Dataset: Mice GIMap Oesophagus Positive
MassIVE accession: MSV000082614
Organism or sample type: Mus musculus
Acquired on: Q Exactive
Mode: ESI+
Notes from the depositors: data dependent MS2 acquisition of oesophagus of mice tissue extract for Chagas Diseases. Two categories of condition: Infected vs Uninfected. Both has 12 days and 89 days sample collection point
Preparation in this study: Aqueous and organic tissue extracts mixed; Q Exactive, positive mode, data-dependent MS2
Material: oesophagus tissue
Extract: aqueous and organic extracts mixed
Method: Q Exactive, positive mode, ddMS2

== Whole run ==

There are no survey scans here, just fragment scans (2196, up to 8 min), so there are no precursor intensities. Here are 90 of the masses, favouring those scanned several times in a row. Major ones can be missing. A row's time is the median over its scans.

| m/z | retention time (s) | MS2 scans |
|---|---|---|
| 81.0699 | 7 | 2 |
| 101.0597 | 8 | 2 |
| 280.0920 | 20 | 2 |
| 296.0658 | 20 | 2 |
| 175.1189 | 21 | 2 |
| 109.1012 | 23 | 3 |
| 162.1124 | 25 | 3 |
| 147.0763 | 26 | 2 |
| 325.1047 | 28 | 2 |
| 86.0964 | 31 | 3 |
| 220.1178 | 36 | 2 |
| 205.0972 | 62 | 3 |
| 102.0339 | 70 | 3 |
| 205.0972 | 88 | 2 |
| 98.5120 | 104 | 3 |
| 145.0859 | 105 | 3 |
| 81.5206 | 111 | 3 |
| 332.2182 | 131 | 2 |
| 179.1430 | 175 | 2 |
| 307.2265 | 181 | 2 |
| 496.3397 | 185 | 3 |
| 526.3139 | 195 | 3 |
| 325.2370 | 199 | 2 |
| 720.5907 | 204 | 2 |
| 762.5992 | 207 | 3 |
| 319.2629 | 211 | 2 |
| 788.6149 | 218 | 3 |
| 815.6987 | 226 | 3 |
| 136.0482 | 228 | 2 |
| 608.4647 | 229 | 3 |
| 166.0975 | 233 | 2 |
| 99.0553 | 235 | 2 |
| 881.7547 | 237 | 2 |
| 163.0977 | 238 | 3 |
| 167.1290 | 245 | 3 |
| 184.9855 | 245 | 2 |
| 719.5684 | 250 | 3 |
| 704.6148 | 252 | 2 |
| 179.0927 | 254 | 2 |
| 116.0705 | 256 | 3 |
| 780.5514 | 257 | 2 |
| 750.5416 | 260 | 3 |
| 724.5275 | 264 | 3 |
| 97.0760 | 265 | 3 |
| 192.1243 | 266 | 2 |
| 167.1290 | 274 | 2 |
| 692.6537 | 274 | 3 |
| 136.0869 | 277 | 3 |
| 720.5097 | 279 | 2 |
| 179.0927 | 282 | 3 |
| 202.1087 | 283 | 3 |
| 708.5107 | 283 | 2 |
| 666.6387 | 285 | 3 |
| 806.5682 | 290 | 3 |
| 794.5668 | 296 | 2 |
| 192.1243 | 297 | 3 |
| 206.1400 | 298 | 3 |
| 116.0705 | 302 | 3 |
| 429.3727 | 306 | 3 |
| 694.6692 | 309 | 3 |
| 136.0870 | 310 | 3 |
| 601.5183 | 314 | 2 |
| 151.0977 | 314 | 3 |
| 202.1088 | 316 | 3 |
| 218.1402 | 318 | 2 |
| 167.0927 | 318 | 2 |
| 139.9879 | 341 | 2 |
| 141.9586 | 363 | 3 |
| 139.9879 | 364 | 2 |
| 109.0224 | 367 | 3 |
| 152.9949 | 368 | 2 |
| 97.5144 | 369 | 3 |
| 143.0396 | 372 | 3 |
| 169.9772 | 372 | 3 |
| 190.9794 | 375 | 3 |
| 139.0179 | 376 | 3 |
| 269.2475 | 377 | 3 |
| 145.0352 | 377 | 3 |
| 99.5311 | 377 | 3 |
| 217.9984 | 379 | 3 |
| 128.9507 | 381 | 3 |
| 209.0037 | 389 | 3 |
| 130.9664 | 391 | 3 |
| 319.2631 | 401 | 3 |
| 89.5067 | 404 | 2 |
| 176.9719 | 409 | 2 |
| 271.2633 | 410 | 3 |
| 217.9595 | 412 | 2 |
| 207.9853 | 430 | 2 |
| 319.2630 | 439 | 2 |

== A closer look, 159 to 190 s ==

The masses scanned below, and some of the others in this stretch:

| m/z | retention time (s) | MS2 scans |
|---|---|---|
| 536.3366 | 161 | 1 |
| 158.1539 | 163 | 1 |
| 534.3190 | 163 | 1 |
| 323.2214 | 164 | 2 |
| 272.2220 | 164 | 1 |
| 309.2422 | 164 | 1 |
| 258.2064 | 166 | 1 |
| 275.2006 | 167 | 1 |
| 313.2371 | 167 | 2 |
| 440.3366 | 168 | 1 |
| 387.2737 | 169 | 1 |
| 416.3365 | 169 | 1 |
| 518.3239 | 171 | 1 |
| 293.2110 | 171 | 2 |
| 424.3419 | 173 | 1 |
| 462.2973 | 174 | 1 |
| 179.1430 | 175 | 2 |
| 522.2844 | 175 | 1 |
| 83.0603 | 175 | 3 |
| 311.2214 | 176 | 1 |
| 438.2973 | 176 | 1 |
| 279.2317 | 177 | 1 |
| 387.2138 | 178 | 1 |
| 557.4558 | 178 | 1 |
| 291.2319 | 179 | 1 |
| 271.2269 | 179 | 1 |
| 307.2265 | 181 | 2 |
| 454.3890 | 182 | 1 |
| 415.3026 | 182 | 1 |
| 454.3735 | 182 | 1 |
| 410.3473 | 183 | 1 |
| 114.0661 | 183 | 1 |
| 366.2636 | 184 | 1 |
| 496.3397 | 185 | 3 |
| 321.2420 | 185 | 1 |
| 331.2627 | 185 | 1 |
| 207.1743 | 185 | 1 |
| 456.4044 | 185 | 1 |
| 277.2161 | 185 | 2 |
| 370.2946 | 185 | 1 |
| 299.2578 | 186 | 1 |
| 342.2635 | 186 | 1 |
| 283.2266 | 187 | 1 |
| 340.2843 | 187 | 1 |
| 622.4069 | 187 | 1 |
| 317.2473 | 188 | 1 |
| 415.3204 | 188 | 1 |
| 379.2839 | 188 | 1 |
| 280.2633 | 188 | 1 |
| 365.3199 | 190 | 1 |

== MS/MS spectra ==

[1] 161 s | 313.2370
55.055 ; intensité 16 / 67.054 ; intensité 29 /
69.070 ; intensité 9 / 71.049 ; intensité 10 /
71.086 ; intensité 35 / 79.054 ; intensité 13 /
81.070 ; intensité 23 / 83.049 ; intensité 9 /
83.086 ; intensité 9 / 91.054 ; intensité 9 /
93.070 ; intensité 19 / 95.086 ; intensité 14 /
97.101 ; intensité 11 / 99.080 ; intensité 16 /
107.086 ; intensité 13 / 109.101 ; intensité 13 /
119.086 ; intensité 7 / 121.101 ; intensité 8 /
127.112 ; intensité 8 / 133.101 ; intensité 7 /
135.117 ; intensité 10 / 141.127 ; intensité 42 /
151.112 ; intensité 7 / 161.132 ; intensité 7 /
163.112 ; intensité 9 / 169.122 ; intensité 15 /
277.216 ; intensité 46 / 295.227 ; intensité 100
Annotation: Fragment formulas: 295.227 C18H31O3+, 277.216 C18H29O2+, 141.127 C9H17O+. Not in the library, but it fragments like FA 18:3;O offset by +18.0106 = +H2O. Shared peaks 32, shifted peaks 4. Ion formula C18H33O4+. The formula is firmer than the structure.

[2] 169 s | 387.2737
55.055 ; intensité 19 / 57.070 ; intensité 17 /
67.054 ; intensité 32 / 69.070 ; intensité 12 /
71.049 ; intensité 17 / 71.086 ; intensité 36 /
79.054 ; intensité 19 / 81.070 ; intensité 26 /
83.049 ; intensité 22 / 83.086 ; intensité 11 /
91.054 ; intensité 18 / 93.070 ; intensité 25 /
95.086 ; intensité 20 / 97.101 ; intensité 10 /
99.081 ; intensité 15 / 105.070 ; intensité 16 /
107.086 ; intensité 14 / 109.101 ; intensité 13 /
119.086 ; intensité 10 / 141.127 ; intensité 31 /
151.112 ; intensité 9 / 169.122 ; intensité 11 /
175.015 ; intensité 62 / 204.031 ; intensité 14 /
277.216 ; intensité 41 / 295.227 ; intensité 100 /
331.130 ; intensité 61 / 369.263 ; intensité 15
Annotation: Precursor loses H2O to 369.263. Ion C21H39O6+, likely [M+H]+ of C21H38O6; structure open.

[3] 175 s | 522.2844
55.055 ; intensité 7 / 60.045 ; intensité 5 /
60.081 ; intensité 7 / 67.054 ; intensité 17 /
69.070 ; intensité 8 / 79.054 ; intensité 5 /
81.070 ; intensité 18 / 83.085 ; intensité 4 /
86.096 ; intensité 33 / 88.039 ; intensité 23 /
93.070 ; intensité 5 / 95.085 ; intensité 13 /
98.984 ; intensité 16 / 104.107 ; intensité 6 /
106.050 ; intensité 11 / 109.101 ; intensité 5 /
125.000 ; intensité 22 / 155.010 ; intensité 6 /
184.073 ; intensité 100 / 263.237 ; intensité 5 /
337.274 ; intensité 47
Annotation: Likely the lipid LPS 18:2 (C24H44NO9P, [M+H]+).

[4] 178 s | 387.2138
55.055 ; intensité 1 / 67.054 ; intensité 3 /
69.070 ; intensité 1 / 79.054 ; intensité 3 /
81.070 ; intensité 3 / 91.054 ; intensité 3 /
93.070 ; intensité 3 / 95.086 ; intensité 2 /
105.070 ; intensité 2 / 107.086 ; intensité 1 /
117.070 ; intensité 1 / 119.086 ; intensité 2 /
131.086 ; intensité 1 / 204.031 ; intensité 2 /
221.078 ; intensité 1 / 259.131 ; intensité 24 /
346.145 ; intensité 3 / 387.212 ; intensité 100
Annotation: Fragments with one fitting formula: 93.070 C7H9+, 91.054 C7H7+, 81.070 C6H9+, 79.054 C6H7+, 67.054 C5H7+. Formula: undetermined. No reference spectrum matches.

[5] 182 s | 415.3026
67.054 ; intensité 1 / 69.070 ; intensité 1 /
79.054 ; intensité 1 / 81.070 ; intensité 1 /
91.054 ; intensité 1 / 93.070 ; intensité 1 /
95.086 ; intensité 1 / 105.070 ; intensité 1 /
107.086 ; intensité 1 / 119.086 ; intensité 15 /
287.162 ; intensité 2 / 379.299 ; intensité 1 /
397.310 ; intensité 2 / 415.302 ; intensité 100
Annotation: Fragments with one fitting formula: 119.086 C9H11+, 107.086 C8H11+, 95.086 C7H11+, 91.054 C7H7+, 81.070 C6H9+. Ranked ion formulas (unconfirmed): C21H44NaO6+, score 0.24; C27H43OS+, score 0.13. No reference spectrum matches.

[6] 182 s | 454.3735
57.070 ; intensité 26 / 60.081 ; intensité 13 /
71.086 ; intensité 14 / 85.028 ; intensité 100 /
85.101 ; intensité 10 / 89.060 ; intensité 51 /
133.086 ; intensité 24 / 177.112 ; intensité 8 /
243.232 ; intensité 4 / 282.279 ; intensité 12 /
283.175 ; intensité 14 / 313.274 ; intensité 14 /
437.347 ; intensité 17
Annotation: Precursor loses NH3 to 437.347. Tentatively CCCCCCCCCCCOCCOCCOCCOCCOCCOCCO or a related isomer (C23H48O7, [M+NH4]+).

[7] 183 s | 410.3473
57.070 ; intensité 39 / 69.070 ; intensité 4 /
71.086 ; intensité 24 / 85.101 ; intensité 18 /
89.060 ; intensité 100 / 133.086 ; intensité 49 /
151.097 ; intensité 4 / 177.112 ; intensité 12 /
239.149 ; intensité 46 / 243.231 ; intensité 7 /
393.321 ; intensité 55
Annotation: Precursor loses NH3 to 393.321. Assigned product ions: 393.321 C21H45O6+, 239.149 C10H23O6+, 71.086 C5H11+, 57.070 C4H9+. Tentatively 2-[2-[2-[2-(2-undecoxyethoxy)ethoxy]ethoxy]ethoxy]ethanol, CCCCCCCCCCCOCCOCCOCCOCCOCCO or a related isomer (C21H44O6, [M+NH4]+). Class: Organooxygen compounds.

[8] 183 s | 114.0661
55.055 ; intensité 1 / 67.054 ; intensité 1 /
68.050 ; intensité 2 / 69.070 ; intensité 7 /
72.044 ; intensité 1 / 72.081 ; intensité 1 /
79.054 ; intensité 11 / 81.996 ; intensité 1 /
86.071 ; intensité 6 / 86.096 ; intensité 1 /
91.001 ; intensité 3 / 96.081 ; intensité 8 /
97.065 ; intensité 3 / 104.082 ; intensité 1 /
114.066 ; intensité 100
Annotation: Precursor loses CO to 86.071. The ion is C4H8N3O+.

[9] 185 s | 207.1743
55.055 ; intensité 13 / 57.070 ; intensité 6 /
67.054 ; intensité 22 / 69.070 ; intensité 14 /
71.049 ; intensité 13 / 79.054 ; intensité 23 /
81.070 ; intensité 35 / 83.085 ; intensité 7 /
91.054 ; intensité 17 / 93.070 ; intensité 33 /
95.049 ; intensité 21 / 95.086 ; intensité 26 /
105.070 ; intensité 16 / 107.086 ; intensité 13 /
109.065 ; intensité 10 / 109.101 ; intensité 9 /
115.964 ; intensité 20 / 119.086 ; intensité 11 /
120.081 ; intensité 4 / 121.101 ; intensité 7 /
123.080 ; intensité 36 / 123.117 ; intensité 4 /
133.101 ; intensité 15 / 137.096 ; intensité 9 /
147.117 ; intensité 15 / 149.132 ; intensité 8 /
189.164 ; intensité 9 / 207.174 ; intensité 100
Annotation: The ion is best explained as C14H23O+.

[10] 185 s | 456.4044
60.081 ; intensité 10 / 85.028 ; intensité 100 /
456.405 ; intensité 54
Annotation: Fragments are those of a acylcarnitine. Mass fits CAR 20:0, C27H53NO4, as [M+H]+. Branching and the place of the chain on the backbone are not determined.

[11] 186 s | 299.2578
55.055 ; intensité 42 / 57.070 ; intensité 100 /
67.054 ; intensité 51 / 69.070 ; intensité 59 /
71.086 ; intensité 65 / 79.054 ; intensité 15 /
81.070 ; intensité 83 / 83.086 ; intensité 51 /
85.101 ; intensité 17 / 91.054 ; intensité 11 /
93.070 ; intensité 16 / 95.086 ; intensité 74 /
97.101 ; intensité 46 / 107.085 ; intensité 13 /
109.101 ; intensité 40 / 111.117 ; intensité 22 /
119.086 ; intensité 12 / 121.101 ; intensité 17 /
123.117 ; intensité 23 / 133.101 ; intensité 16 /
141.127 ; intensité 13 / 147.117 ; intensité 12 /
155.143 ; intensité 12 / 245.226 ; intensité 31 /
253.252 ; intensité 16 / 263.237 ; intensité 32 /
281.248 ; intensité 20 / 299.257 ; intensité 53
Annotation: Ion C18H35O3+, likely [M+H]+ of C18H34O3; structure open. Class: Fatty Acyls.
Structure candidates for C18H34O3 [M+H]+, most likely first:
9-Oxooctadecanoic acid, CCCCCCCCCC(=O)CCCCCCCC(=O)O 0.46
10-Oxooctadecanoic acid, CCCCCCCCC(=O)CCCCCCCCC(=O)O 0.05
FA 18:1+1O, CCCCCCCCC1OC1CCCCCCCC(=O)O 0.04
something else 0.45

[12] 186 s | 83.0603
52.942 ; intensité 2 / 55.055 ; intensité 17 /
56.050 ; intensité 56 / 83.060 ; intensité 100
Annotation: Ion C4H7N2+, likely [M+H]+ of C4H6N2; structure open. Class: Azoles.
Structure candidates for C4H6N2 [M+H]+, most likely first:
Fomepizole, Cc1cn[nH]c1 0.35
4-methylimidazole, Cc1cnc[nH]1 0.09
2-Methylimidazole, Cc1ncc[nH]1 0.08
something else 0.48

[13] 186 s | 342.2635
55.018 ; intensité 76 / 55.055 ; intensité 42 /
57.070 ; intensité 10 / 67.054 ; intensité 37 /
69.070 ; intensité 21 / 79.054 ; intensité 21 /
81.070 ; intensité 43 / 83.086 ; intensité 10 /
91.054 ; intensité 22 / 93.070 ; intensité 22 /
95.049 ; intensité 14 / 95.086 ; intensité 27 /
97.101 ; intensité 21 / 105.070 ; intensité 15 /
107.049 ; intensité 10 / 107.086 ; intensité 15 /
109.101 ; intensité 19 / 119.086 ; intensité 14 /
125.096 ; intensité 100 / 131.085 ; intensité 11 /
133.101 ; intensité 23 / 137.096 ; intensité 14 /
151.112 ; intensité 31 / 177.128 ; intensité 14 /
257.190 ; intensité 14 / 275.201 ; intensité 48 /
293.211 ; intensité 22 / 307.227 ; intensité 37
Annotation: The ion is C19H36NO4+.

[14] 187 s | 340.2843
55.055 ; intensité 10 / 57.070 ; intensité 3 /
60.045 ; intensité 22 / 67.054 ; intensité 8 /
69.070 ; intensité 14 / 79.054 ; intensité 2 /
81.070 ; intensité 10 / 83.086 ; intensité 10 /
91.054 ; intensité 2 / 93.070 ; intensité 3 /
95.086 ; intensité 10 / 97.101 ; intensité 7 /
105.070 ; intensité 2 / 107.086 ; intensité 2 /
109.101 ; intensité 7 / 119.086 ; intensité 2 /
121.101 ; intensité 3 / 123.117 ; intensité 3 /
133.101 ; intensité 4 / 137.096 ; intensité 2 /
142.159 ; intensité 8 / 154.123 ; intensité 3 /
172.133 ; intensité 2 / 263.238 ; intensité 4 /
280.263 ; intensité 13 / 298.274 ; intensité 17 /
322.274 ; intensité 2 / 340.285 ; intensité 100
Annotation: Assigned product ions: 298.274 C18H36NO2+, 280.263 C18H34NO+, 83.086 C6H11+, 69.070 C5H9+, 60.045 C2H6NO+, 55.055 C4H7+. Ion C20H38NO3+, likely [M+H]+ of C20H37NO3; structure open. Class: Fatty Acyls.

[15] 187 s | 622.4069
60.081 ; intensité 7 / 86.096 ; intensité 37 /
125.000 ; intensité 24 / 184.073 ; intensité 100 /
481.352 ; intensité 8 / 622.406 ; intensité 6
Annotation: Fragments: 184.073 C5H15NO4P+, 86.096 C5H12N+. Likely the lipid PC 23:1;O (C31H60NO9P, [M+H]+).

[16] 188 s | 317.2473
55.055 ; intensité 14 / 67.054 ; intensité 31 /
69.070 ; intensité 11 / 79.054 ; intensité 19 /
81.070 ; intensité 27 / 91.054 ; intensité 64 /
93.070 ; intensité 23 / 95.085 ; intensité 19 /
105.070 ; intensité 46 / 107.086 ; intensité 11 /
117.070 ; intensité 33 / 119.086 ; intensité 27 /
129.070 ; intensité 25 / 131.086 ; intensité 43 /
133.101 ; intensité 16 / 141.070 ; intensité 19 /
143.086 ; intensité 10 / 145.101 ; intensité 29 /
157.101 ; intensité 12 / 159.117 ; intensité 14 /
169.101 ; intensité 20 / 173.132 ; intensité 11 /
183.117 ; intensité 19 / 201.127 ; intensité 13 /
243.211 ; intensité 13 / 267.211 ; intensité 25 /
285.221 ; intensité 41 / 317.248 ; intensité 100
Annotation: The ion is C21H33O2+.

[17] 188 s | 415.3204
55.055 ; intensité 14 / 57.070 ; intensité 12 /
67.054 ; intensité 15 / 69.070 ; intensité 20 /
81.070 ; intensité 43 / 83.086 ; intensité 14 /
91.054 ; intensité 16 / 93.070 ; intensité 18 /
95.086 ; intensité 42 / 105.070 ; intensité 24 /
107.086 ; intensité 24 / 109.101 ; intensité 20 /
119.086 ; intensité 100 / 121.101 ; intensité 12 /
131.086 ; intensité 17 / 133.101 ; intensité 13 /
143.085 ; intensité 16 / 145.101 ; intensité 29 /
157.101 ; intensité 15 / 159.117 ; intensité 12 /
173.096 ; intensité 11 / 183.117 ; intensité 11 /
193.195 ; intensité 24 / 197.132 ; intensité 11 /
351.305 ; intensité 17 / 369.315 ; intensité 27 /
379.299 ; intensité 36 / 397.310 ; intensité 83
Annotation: Peaks explained: 397.310 C27H41O2+, 119.086 C9H11+, 81.070 C6H9+. The ion is C27H43O3+. Class: Steroids and steroid derivatives. May be an in-source fragment.

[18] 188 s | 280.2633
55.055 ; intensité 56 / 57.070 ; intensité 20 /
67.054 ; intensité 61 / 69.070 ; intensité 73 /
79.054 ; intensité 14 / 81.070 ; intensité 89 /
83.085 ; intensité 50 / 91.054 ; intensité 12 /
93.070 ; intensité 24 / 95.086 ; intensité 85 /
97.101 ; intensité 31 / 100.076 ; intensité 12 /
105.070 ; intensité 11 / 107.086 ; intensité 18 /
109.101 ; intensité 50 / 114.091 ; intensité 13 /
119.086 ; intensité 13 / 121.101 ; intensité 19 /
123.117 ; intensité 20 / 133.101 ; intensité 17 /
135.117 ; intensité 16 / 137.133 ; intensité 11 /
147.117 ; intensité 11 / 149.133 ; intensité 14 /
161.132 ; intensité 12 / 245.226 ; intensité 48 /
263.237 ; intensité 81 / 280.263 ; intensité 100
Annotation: The ion is C18H34NO+. Class: Fatty Acyls.

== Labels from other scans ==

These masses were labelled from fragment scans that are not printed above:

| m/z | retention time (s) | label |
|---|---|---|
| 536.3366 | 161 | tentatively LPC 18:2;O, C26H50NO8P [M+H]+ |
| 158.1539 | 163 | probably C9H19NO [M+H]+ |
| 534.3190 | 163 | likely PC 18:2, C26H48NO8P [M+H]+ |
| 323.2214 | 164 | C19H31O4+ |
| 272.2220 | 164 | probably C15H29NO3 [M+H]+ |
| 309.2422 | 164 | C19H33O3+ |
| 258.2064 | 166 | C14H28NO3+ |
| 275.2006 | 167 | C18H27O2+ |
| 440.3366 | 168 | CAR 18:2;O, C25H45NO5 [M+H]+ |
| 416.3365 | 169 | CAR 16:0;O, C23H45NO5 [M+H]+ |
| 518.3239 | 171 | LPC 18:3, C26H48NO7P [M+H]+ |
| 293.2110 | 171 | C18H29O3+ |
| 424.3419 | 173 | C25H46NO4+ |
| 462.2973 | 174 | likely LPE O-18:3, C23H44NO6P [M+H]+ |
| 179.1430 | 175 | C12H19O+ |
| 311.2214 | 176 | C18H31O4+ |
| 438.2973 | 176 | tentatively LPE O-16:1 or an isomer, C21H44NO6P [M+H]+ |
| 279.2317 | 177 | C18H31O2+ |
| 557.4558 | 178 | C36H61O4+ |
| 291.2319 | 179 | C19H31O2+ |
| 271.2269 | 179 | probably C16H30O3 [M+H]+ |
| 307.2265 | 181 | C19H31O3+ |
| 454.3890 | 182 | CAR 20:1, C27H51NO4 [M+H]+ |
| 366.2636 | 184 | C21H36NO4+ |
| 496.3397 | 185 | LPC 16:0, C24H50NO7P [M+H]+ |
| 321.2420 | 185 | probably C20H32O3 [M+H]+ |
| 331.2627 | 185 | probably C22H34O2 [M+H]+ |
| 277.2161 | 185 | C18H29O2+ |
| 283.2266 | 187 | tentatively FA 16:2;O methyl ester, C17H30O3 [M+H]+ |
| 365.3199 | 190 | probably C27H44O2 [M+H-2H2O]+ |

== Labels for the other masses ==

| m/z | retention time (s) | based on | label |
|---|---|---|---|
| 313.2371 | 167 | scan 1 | C18H33O4+ |
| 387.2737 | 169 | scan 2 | probably C21H38O6 [M+H]+ |
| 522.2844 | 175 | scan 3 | likely LPS 18:2, C24H44NO9P [M+H]+ |
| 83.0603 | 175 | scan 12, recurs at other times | probably C4H6N2 [M+H]+ (perhaps background, or a peak's tail) |
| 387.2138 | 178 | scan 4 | unassigned |
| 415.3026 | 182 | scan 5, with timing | probably [M+Na]+ of the molecule that gives 410.3473 (C21H44O6), usually a lab contaminant |
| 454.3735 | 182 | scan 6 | tentatively CCCCCCCCCCCOCCOCCOCCOCCOCCOCCO or an isomer, C23H48O7 [M+NH4]+, usually a lab contaminant |
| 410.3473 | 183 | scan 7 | tentatively 2-[2-[2-[2-(2-undecoxyethoxy)ethoxy]ethoxy]ethoxy]ethanol or an isomer, C21H44O6 [M+NH4]+, usually a lab contaminant |
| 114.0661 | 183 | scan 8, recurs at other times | probably C4H8N3O+ (perhaps background, or a peak's tail) |
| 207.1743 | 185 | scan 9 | C14H23O+ |
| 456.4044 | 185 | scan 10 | CAR 20:0, C27H53NO4 [M+H]+ |
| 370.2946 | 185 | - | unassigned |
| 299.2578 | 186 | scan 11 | probably C18H34O3 [M+H]+ |
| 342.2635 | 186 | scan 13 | C19H36NO4+ |
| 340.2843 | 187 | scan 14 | probably C20H37NO3 [M+H]+ |
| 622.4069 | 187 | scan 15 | likely PC 23:1;O, C31H60NO9P [M+H]+ |
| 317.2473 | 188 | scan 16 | C21H33O2+ |
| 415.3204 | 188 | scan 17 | C27H43O3+ |
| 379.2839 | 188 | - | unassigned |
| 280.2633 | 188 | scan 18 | C18H34NO+ |

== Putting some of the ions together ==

- At 183 s, 2 masses probably come from one molecule, tentatively 2-[2-[2-[2-(2-undecoxyethoxy)ethoxy]ethoxy]ethoxy]ethanol or an isomer (C21H44O6), usually a lab contaminant: 410.3473 [M+NH4]+ and 415.3026 [M+Na]+.